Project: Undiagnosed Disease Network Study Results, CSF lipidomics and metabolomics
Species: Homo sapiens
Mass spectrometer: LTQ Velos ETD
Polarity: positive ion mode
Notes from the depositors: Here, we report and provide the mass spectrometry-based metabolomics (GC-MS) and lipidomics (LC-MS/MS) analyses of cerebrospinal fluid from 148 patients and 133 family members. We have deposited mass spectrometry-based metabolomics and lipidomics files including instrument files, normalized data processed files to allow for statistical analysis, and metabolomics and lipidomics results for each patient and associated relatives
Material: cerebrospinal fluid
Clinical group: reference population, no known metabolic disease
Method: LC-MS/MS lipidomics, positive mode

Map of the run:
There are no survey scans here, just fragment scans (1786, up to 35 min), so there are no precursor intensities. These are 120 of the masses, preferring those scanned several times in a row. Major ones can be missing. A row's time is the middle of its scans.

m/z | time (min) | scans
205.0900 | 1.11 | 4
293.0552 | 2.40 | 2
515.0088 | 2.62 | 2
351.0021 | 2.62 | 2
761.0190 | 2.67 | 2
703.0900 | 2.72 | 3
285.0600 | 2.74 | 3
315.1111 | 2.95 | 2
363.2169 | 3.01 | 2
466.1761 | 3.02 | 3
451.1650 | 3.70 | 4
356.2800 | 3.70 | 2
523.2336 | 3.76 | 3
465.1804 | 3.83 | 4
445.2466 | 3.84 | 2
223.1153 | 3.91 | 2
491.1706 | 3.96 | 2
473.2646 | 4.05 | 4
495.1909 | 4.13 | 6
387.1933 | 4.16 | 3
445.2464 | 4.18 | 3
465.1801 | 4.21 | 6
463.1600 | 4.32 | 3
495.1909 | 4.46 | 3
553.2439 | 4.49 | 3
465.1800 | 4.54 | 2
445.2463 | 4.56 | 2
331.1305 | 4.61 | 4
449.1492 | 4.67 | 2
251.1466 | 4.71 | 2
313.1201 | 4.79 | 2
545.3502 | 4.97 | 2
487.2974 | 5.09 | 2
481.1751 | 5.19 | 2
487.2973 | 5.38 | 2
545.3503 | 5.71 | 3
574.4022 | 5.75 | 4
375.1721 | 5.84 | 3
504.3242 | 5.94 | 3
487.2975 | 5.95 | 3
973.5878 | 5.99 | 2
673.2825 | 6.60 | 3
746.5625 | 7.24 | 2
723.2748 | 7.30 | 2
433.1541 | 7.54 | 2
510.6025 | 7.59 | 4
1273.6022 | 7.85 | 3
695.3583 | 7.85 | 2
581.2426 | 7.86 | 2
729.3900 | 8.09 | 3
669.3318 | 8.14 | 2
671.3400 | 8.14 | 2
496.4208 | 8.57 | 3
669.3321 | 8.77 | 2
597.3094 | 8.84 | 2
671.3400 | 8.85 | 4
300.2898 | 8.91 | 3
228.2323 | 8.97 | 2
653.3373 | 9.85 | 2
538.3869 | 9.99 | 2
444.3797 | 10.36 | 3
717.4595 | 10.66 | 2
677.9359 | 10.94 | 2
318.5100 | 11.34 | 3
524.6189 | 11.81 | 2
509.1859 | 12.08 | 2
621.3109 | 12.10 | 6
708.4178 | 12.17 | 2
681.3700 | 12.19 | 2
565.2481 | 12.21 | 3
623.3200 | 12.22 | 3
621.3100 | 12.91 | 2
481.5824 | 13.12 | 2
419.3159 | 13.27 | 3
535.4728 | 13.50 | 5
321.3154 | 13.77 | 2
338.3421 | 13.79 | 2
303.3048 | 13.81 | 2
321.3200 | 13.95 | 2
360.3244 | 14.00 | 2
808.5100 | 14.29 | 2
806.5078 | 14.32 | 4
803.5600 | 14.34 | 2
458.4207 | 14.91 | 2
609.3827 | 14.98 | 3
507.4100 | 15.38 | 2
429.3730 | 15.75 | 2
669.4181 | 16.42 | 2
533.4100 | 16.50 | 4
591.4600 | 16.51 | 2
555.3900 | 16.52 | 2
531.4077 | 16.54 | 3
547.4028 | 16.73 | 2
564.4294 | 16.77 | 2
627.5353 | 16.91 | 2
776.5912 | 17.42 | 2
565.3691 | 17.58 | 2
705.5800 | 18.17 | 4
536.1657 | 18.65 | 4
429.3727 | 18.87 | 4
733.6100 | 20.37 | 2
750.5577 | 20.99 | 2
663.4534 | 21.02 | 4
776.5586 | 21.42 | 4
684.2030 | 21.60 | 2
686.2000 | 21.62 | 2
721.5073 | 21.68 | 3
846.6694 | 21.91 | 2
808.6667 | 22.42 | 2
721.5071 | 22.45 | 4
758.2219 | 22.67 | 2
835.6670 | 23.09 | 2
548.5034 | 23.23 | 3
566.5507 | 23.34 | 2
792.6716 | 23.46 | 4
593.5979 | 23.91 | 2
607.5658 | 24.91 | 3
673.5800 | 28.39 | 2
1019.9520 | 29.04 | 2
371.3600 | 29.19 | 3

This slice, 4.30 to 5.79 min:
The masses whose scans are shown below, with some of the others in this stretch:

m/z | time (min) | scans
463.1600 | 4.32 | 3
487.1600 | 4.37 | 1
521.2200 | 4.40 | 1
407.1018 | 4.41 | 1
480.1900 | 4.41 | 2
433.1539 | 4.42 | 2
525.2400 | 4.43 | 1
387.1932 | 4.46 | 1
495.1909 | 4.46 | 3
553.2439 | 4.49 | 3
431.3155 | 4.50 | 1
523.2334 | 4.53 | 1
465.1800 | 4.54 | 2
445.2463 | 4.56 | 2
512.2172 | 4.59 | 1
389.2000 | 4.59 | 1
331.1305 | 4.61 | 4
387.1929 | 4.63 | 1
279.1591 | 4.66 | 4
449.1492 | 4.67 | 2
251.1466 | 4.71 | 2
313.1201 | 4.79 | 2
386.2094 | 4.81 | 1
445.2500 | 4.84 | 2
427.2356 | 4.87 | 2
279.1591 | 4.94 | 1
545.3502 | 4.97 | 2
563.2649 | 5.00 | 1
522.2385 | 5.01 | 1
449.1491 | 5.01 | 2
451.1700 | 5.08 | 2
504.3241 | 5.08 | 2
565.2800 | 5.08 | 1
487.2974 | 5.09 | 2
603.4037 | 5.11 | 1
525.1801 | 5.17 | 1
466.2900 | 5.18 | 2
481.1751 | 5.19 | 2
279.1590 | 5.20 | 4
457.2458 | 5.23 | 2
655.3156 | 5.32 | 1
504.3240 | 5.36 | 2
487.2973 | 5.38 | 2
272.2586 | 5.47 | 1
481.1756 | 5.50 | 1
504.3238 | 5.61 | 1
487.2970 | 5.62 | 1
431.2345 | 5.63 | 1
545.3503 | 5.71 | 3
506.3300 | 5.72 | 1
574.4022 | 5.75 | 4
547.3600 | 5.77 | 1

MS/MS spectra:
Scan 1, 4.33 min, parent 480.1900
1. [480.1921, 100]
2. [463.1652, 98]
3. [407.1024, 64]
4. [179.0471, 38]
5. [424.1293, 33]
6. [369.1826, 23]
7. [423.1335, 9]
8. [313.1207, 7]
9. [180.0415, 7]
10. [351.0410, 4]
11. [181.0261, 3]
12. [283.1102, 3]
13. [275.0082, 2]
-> Not annotated.

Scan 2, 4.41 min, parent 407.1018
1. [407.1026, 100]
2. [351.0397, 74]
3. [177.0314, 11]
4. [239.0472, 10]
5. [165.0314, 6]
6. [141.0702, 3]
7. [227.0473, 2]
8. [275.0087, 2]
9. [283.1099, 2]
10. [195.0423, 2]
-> Ion formula probably C16H25O8P2+.
Chance of each structure for C16H24O8P2 [M+H]+:
COP1(=O)OCC2(CO1)COP(=O)(Oc1ccc(C(C)(C)C)cc1)OC2 (in silico): 0.14
none of these: 0.86
Assigned peaks:
141.0702 C11H9+
165.0314 C5H10O4P+
177.0314 C6H10O4P+
239.0472 C11H12O4P+
351.0397 C12H17O8P2+
407.1026 precursor

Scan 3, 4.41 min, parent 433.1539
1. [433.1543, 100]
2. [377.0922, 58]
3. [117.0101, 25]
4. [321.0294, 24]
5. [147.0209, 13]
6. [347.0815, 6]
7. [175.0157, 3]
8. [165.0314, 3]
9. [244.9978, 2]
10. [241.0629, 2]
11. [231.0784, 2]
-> Ion formula probably C19H31O7P2+.
Chance of each structure for C19H30O7P2 [M+H]+:
CC(C)(C)c1ccc(OP2(=O)OCC3(COP(=O)(O)C3)CO2)c(C(C)(C)C)c1 (in silico): 0.16
none of these: 0.84
Assigned peaks:
147.0209 C5H8O3P+
165.0314 C5H10O4P+
175.0157 C6H8O4P+
321.0294 C11H15O7P2+
347.0815 C14H21O6P2+
377.0922 C15H23O7P2+
433.1543 precursor

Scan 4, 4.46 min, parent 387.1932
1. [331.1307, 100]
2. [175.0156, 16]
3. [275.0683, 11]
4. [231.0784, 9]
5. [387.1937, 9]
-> Ion formula probably C22H23N6O+. Another ion of the same compound would help confirm this.
Assigned peaks:
331.1307 C18H15N6O+
387.1937 precursor

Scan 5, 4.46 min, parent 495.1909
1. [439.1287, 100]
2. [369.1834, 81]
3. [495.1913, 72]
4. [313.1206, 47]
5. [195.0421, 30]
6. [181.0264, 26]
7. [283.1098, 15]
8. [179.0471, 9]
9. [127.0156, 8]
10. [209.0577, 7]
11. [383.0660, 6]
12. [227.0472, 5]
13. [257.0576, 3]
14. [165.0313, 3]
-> Mass differences fit C4H8 to 439.1287. Tentative formulas, best first: C21H37O9P2+ 0.84. Top candidate: [M+H]+ of C21H36O9P2. If C21H37O9P2+: assigned product ions: 439.1287 C17H29O9P2+, 383.0660 C13H21O9P2+, 369.1834 C19H30O5P+, 313.1206 C15H22O5P+, 283.1098 C14H20O4P+, 227.0472 C10H12O4P+, 209.0577 C7H14O5P+, 195.0421 C6H12O5P+, 181.0264 C5H10O5P+, 179.0471 C6H12O4P+, 127.0156 C2H8O4P+.

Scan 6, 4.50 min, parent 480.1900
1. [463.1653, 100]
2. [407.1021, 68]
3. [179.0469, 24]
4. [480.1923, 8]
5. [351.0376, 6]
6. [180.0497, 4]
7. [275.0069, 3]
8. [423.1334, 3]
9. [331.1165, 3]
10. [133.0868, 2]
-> Tentative formulas, best first: C23H31ClN3O6+ 0.20; C24H31KN3O5+ 0.16.

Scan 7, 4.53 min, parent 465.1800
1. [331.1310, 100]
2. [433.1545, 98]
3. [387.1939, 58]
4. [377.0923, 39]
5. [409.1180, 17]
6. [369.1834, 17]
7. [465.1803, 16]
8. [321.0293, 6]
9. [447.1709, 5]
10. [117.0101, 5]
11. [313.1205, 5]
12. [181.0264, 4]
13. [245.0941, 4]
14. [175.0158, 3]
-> Mass differences fit CH4O to 433.1545, C4H8 to 409.1180. Tentative formulas, best first: C20H35O8P2+ 0.81. Top candidate: [M+H]+ of C20H34O8P2. If C20H35O8P2+: assigned product ions: 447.1709 C20H33O7P2+, 433.1545 C19H31O7P2+, 409.1180 C16H27O8P2+, 377.0923 C15H23O7P2+, 369.1834 C19H30O5P+, 321.0293 C11H15O7P2+, 313.1205 C15H22O5P+, 181.0264 C5H10O5P+.

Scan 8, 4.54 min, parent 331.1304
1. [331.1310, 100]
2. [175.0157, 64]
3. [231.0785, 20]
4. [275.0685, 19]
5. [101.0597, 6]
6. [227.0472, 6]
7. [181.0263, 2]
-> Ion formula probably C15H24O6P+.
Chance of each structure for C15H23O6P [M+H]+:
CCCCOP(=O)(OCC1(CO)COC1)Oc1ccccc1 (in silico): 0.15
none of these: 0.85
Assigned peaks:
101.0597 C5H9O2+
175.0157 C6H8O4P+
227.0472 C10H12O4P+
231.0785 C10H16O4P+
275.0685 C11H16O6P+
331.1310 precursor

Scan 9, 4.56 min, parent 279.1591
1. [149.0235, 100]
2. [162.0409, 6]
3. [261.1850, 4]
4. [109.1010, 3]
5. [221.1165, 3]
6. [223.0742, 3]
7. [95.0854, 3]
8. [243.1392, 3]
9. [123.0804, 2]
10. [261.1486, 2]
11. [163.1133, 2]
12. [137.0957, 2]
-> Tentatively Dibutyl phthalate, CCCCOC(=O)c1ccccc1C(=O)OCCCC or a related isomer (C16H22O4, [M+H]+). Likely class: Benzene and substituted derivatives.
Assigned peaks:
149.0235 C8H5O3+

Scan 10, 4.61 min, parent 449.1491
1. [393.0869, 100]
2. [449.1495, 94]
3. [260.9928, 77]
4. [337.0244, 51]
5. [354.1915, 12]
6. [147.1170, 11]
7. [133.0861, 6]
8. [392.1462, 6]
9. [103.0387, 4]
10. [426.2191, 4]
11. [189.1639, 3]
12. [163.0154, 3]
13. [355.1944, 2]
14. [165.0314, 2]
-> Mass differences fit C4H8 to 393.0869. Fragments with one fitting formula: 147.1170 C11H15+, 133.0861 C6H13O3+.

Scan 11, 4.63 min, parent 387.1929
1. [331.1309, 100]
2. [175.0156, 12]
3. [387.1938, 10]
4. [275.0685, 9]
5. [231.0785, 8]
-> Mass differences fit C4H8 to 331.1309. Tentative formulas, best first: C19H32O6P+ 0.56. If C19H32O6P+: assigned product ions: 331.1309 C15H24O6P+, 275.0685 C11H16O6P+, 231.0785 C10H16O4P+, 175.0156 C6H8O4P+.

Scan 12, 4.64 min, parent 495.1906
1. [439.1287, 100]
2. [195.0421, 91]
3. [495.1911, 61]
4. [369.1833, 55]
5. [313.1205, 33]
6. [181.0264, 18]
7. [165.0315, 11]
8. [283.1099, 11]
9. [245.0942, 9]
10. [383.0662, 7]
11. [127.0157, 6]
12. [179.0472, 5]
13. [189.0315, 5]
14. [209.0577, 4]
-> Mass differences fit C4H8 to 439.1287. Tentative formulas, best first: C21H37O9P2+ 0.83. Top candidate: [M+H]+ of C21H36O9P2. If C21H37O9P2+: peaks explained: 439.1287 C17H29O9P2+, 383.0662 C13H21O9P2+, 369.1833 C19H30O5P+, 313.1205 C15H22O5P+, 283.1099 C14H20O4P+, 245.0942 C11H18O4P+, 209.0577 C7H14O5P+, 195.0421 C6H12O5P+, 189.0315 C7H10O4P+, 181.0264 C5H10O5P+, 179.0472 C6H12O4P+, 165.0315 C5H10O4P+, 127.0157 C2H8O4P+.

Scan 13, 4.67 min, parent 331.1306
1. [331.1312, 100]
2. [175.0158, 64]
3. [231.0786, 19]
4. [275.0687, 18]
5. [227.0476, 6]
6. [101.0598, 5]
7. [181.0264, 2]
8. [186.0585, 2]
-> Ion formula probably C15H24O6P+.
Chance of each structure for C15H23O6P [M+H]+:
CCCCOP(=O)(OCC1(CO)COC1)Oc1ccccc1 (in silico): 0.15
none of these: 0.85
Assigned peaks:
101.0598 C5H9O2+
175.0158 C6H8O4P+
227.0476 C10H12O4P+
231.0786 C10H16O4P+
275.0687 C11H16O6P+
331.1312 precursor

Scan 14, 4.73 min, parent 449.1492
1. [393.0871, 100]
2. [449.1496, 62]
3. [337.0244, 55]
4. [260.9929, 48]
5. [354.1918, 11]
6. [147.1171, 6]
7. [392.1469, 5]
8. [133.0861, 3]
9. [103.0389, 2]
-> Mass differences fit C4H8 to 393.0871. Fragments with one fitting formula: 147.1171 C11H15+.

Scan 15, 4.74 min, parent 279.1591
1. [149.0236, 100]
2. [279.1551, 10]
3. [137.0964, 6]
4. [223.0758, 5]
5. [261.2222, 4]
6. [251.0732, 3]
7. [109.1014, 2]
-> Tentatively Dibutyl phthalate, CCCCOC(=O)c1ccccc1C(=O)OCCCC or a related isomer (C16H22O4, [M+H]+).
Assigned peaks:
137.0964 C9H13O+
149.0236 C8H5O3+

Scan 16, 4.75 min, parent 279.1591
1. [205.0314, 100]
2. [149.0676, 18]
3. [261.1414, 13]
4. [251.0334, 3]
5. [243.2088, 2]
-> Ion formula probably C16H23O4+. Much of the strong signal is not assigned to this ion.

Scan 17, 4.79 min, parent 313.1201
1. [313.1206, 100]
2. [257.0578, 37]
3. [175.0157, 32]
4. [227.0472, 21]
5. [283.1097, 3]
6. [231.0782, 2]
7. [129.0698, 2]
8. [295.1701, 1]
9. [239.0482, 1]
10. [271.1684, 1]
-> Mass differences fit C4H8 to 257.0578. Tentative formulas, best first: C15H22O5P+ 0.61; C20H18NaO2+ 0.17; C16H22ClO4+ 0.16. Top candidate: [M+H]+ of C15H21O5P. If C15H22O5P+: peaks explained: 283.1097 C14H20O4P+, 257.0578 C11H14O5P+, 231.0782 C10H16O4P+, 227.0472 C10H12O4P+, 175.0157 C6H8O4P+, 129.0698 C10H9+.

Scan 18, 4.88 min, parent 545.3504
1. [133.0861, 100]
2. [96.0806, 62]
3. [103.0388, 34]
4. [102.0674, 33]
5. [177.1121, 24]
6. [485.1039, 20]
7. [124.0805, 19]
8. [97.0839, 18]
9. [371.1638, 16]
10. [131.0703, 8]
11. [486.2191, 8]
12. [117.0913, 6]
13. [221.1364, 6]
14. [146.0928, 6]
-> Ion formula probably C31H50N2O4P+. Another ion of the same compound would help confirm this.

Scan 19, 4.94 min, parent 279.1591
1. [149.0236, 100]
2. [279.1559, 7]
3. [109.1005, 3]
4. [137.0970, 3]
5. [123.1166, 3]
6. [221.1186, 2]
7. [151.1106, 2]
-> Tentatively Dibutyl phthalate, CCCCOC(=O)c1ccccc1C(=O)OCCCC or a related isomer (C16H22O4, [M+H]+). Likely class: Benzene and substituted derivatives.
Assigned peaks:
149.0236 C8H5O3+

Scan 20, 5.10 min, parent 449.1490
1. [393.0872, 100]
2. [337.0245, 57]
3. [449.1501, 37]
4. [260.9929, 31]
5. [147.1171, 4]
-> Mass differences fit C4H8 to 393.0872. Tentative formulas, best first: C19H31O8P2+ 0.50; C24H27NaO5P+ 0.14.

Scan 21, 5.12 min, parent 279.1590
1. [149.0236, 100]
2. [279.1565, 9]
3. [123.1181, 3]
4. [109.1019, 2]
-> Tentatively Dibutyl phthalate, CCCCOC(=O)c1ccccc1C(=O)OCCCC or a related isomer (C16H22O4, [M+H]+).
Assigned peaks:
149.0236 C8H5O3+
279.1565 precursor

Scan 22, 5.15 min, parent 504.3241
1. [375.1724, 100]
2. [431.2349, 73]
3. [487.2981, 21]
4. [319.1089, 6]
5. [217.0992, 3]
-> Ion formula probably C29H47NO4P+.
Chance of each structure for C29H43O4P [M+NH4]+:
CC(C)(C)c1cc2c(c(C(C)(C)C)c1)OP(=O)(O)Oc1c(cc(C(C)(C)C)cc1C(C)(C)C)C2: 0.47
none of these: 0.53
Assigned peaks:
319.1089 C17H20O4P+
375.1724 C21H28O4P+
431.2349 C25H36O4P+
487.2981 C29H44O4P+

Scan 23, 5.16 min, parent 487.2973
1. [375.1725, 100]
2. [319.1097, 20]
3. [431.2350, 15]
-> Tentatively CC(C)(C)c1cc2c(c(C(C)(C)C)c1)OP(=O)(O)Oc1c(cc(C(C)(C)C)cc1C(C)(C)C)C2 (C29H43O4P, [M+H]+). Likely class: Organic phosphoric acids and derivatives.
Chance of each structure for C29H43O4P [M+H]+:
CC(C)(C)c1cc2c(c(C(C)(C)C)c1)OP(=O)(O)Oc1c(cc(C(C)(C)C)cc1C(C)(C)C)C2: 0.54
CC(C)(C)c1ccc2c(C(C)(C)C)c1Cc1c(C(C)(C)C)ccc(c1C(C)(C)C)OP(=O)(O)O2: 0.04
COP1(=O)Oc2c(cc(C(C)(C)C)cc2C(C)(C)C)-c2cc(C(C)(C)C)cc(C(C)(C)C)c2O1: 0.04
CC(C)(C)c1cc2c(c(C(C)(C)C)c1)Cc1c(cc(C(C)(C)C)cc1C(C)(C)C)OP(=O)(O)O2: 0.04
none of these: 0.34
Assigned peaks:
319.1097 C17H20O4P+
375.1725 C21H28O4P+
431.2350 C25H36O4P+

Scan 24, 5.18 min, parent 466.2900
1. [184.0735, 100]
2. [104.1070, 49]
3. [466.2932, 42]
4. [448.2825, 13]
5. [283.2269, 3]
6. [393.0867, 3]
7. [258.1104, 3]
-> Fragments with one fitting formula: 104.1070 C5H14NO+. Tentative formulas, best first: C24H40N3O6+ 0.26.

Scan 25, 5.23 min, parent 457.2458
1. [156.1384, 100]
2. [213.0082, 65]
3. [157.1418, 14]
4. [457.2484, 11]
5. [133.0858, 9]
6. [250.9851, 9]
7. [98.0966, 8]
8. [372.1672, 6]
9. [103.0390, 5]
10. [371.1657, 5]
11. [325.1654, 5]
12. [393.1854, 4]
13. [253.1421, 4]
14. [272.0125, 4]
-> Fragments with one fitting formula: 156.1384 C9H18NO+, 133.0858 C6H13O3+, 103.0390 C4H7O3+, 98.0966 C6H12N+.

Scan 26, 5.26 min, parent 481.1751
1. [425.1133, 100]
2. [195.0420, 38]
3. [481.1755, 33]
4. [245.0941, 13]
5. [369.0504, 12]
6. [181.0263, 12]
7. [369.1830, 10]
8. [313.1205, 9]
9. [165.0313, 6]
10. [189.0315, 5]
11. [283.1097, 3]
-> Mass differences fit C4H8 to 425.1133. Tentative formulas, best first: C20H35O9P2+ 0.49; C25H31NaO6P+ 0.22.

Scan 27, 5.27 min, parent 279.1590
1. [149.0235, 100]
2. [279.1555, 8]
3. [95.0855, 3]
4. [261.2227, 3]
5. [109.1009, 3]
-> Tentatively Dibutyl phthalate, CCCCOC(=O)c1ccccc1C(=O)OCCCC or a related isomer (C16H22O4, [M+H]+).
Assigned peaks:
149.0235 C8H5O3+

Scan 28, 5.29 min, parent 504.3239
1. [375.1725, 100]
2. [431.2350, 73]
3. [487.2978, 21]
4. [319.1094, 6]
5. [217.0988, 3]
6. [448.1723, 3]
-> Ion formula probably C29H47NO4P+.
Chance of each structure for C29H43O4P [M+NH4]+:
CC(C)(C)c1cc2c(c(C(C)(C)C)c1)OP(=O)(O)Oc1c(cc(C(C)(C)C)cc1C(C)(C)C)C2: 0.47
none of these: 0.53
Assigned peaks:
319.1094 C17H20O4P+
375.1725 C21H28O4P+
431.2350 C25H36O4P+
487.2978 C29H44O4P+

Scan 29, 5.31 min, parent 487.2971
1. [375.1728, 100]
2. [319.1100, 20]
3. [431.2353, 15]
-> Tentatively CC(C)(C)c1cc2c(c(C(C)(C)C)c1)OP(=O)(O)Oc1c(cc(C(C)(C)C)cc1C(C)(C)C)C2 (C29H43O4P, [M+H]+).
Chance of each structure for C29H43O4P [M+H]+:
CC(C)(C)c1cc2c(c(C(C)(C)C)c1)OP(=O)(O)Oc1c(cc(C(C)(C)C)cc1C(C)(C)C)C2: 0.54
CC(C)(C)c1ccc2c(C(C)(C)C)c1Cc1c(C(C)(C)C)ccc(c1C(C)(C)C)OP(=O)(O)O2: 0.04
COP1(=O)Oc2c(cc(C(C)(C)C)cc2C(C)(C)C)-c2cc(C(C)(C)C)cc(C(C)(C)C)c2O1: 0.04
CC(C)(C)c1cc2c(c(C(C)(C)C)c1)Cc1c(cc(C(C)(C)C)cc1C(C)(C)C)OP(=O)(O)O2: 0.04
none of these: 0.34
Assigned peaks:
319.1100 C17H20O4P+
375.1728 C21H28O4P+
431.2353 C25H36O4P+

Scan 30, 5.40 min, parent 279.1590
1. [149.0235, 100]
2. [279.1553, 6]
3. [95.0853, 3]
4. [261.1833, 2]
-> Tentatively Dibutyl phthalate, CCCCOC(=O)c1ccccc1C(=O)OCCCC or a related isomer (C16H22O4, [M+H]+). Likely class: Benzene and substituted derivatives.
Assigned peaks:
149.0235 C8H5O3+

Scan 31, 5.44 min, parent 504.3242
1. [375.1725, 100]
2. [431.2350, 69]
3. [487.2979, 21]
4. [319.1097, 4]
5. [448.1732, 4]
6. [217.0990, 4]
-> Elutes with scan 29, and the two masses fit one molecule, C29H43O4P, as [M+H]+ there and [M+NH4]+ here. That would make the ion C29H47NO4P+.
Chance of each structure for C29H43O4P [M+NH4]+:
CC(C)(C)c1cc2c(c(C(C)(C)C)c1)OP(=O)(O)Oc1c(cc(C(C)(C)C)cc1C(C)(C)C)C2: 0.47
none of these: 0.53
Assigned peaks:
319.1097 C17H20O4P+
375.1725 C21H28O4P+
431.2350 C25H36O4P+
487.2979 C29H44O4P+

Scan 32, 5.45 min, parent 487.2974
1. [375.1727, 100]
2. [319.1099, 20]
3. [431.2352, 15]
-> Tentatively CC(C)(C)c1cc2c(c(C(C)(C)C)c1)OP(=O)(O)Oc1c(cc(C(C)(C)C)cc1C(C)(C)C)C2 (C29H43O4P, [M+H]+).
Chance of each structure for C29H43O4P [M+H]+:
CC(C)(C)c1cc2c(c(C(C)(C)C)c1)OP(=O)(O)Oc1c(cc(C(C)(C)C)cc1C(C)(C)C)C2: 0.54
CC(C)(C)c1ccc2c(C(C)(C)C)c1Cc1c(C(C)(C)C)ccc(c1C(C)(C)C)OP(=O)(O)O2: 0.04
COP1(=O)Oc2c(cc(C(C)(C)C)cc2C(C)(C)C)-c2cc(C(C)(C)C)cc(C(C)(C)C)c2O1: 0.04
CC(C)(C)c1cc2c(c(C(C)(C)C)c1)Cc1c(cc(C(C)(C)C)cc1C(C)(C)C)OP(=O)(O)O2: 0.04
none of these: 0.34
Assigned peaks:
319.1099 C17H20O4P+
375.1727 C21H28O4P+
431.2352 C25H36O4P+

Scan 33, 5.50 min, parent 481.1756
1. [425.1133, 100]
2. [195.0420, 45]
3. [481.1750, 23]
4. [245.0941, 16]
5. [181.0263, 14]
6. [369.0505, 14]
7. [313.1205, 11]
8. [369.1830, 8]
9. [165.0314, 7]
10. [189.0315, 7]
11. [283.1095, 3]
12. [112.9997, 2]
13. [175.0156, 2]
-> Mass differences fit C4H8 to 425.1133. Tentative formulas, best first: C20H35O9P2+ 0.41; C25H31NaO6P+ 0.14.

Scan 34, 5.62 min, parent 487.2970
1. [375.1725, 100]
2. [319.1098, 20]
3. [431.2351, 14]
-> Tentatively CC(C)(C)c1cc2c(c(C(C)(C)C)c1)OP(=O)(O)Oc1c(cc(C(C)(C)C)cc1C(C)(C)C)C2 (C29H43O4P, [M+H]+).
Chance of each structure for C29H43O4P [M+H]+:
CC(C)(C)c1cc2c(c(C(C)(C)C)c1)OP(=O)(O)Oc1c(cc(C(C)(C)C)cc1C(C)(C)C)C2: 0.54
CC(C)(C)c1ccc2c(C(C)(C)C)c1Cc1c(C(C)(C)C)ccc(c1C(C)(C)C)OP(=O)(O)O2: 0.04
COP1(=O)Oc2c(cc(C(C)(C)C)cc2C(C)(C)C)-c2cc(C(C)(C)C)cc(C(C)(C)C)c2O1: 0.04
CC(C)(C)c1cc2c(c(C(C)(C)C)c1)Cc1c(cc(C(C)(C)C)cc1C(C)(C)C)OP(=O)(O)O2: 0.04
none of these: 0.34
Assigned peaks:
319.1098 C17H20O4P+
375.1725 C21H28O4P+
431.2351 C25H36O4P+

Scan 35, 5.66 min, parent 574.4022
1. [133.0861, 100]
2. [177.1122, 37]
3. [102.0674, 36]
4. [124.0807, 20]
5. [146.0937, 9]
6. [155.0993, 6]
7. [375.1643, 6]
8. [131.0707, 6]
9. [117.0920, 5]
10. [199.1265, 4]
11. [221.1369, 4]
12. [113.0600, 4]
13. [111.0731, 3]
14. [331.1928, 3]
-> Fragments with one fitting formula: 133.0861 C6H13O3+, 131.0707 C6H11O3+.

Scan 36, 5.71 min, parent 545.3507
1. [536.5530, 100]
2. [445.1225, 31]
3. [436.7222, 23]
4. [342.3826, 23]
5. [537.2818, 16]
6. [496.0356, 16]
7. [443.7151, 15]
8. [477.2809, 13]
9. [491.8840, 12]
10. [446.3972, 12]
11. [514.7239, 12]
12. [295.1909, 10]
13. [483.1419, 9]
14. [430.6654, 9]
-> Ion formula probably C31H50N2O4P+. Another ion of the same compound would help confirm this. Much of the strong signal is not assigned to this ion.

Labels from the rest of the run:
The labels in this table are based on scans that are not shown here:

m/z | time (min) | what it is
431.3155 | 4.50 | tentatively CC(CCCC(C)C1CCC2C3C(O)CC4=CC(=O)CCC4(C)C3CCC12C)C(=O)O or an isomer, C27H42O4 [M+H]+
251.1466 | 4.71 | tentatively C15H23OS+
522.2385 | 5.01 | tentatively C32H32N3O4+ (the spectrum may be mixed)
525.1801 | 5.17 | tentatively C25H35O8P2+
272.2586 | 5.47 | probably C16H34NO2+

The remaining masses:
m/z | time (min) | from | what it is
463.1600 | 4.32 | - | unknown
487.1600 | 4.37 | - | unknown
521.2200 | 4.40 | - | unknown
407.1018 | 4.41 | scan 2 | tentatively C16H25O8P2+
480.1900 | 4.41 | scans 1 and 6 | unknown
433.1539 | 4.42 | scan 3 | tentatively C19H31O7P2+
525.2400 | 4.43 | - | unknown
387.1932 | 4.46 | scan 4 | tentatively C22H23N6O+
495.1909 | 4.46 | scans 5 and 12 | unknown
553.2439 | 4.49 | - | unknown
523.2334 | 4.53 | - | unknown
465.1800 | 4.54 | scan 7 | unknown
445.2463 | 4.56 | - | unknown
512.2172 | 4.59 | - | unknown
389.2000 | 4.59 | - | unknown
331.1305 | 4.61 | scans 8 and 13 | tentatively C15H24O6P+
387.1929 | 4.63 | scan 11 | unknown
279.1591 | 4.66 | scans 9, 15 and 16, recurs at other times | tentatively Dibutyl phthalate or an isomer, C16H22O4 [M+H]+, usually a lab contaminant (perhaps background, or a peak's tail)
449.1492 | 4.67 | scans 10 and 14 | unknown
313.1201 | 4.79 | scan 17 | unknown
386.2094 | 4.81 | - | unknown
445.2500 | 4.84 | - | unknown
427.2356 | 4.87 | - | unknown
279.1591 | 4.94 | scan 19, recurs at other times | tentatively Dibutyl phthalate or an isomer, C16H22O4 [M+H]+, usually a lab contaminant (perhaps background, or a peak's tail)
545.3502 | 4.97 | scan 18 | tentatively C31H50N2O4P+
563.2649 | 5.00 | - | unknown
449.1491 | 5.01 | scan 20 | unknown
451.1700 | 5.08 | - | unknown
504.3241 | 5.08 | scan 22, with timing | probably [M+NH4]+ of the molecule that gives 487.2974 (C29H43O4P), usually a lab contaminant
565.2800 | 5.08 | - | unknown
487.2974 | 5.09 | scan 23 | tentatively CC(C)(C)c1cc2c(c(C(C)(C)C)c1)OP(=O)(O)Oc1c(cc(C(C)(C)C)cc1C(C)(C)C)C2, C29H43O4P [M+H]+, usually a lab contaminant
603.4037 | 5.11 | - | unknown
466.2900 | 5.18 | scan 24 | unknown
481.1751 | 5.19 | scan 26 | unknown
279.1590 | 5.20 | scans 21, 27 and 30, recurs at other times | tentatively Dibutyl phthalate or an isomer, C16H22O4 [M+H]+, usually a lab contaminant (perhaps background, or a peak's tail)
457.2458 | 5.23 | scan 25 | unknown
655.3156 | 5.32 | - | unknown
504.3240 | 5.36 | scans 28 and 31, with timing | probably [M+NH4]+ of the molecule that gives 487.2973 (C29H43O4P), usually a lab contaminant
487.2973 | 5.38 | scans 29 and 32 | tentatively CC(C)(C)c1cc2c(c(C(C)(C)C)c1)OP(=O)(O)Oc1c(cc(C(C)(C)C)cc1C(C)(C)C)C2, C29H43O4P [M+H]+, usually a lab contaminant
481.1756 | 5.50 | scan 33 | unknown
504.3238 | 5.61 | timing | probably [M+NH4]+ of the molecule that gives 487.2970 (C29H43O4P), usually a lab contaminant
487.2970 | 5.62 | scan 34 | tentatively CC(C)(C)c1cc2c(c(C(C)(C)C)c1)OP(=O)(O)Oc1c(cc(C(C)(C)C)cc1C(C)(C)C)C2, C29H43O4P [M+H]+, usually a lab contaminant
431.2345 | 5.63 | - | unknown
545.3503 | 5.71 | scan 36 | tentatively C31H50N2O4P+ (the spectrum may be mixed)
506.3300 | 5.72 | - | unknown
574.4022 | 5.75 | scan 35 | unknown
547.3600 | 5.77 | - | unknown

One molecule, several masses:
- At 5.09 min, 2 masses probably come from one molecule, tentatively CC(C)(C)c1cc2c(c(C(C)(C)C)c1)OP(=O)(O)Oc1c(cc(C(C)(C)C)cc1C(C)(C)C)C2 (C29H43O4P), usually a lab contaminant: 487.2974 [M+H]+ and 504.3241 [M+NH4]+.
- At 5.38 min, 2 masses probably come from one molecule, tentatively CC(C)(C)c1cc2c(c(C(C)(C)C)c1)OP(=O)(O)Oc1c(cc(C(C)(C)C)cc1C(C)(C)C)C2 (C29H43O4P), usually a lab contaminant: 487.2973 [M+H]+ and 504.3240 [M+NH4]+.
- At 5.62 min, 2 masses probably come from one molecule, tentatively CC(C)(C)c1cc2c(c(C(C)(C)C)c1)OP(=O)(O)Oc1c(cc(C(C)(C)C)cc1C(C)(C)C)C2 (C29H43O4P), usually a lab contaminant: 487.2970 [M+H]+ and 504.3238 [M+NH4]+.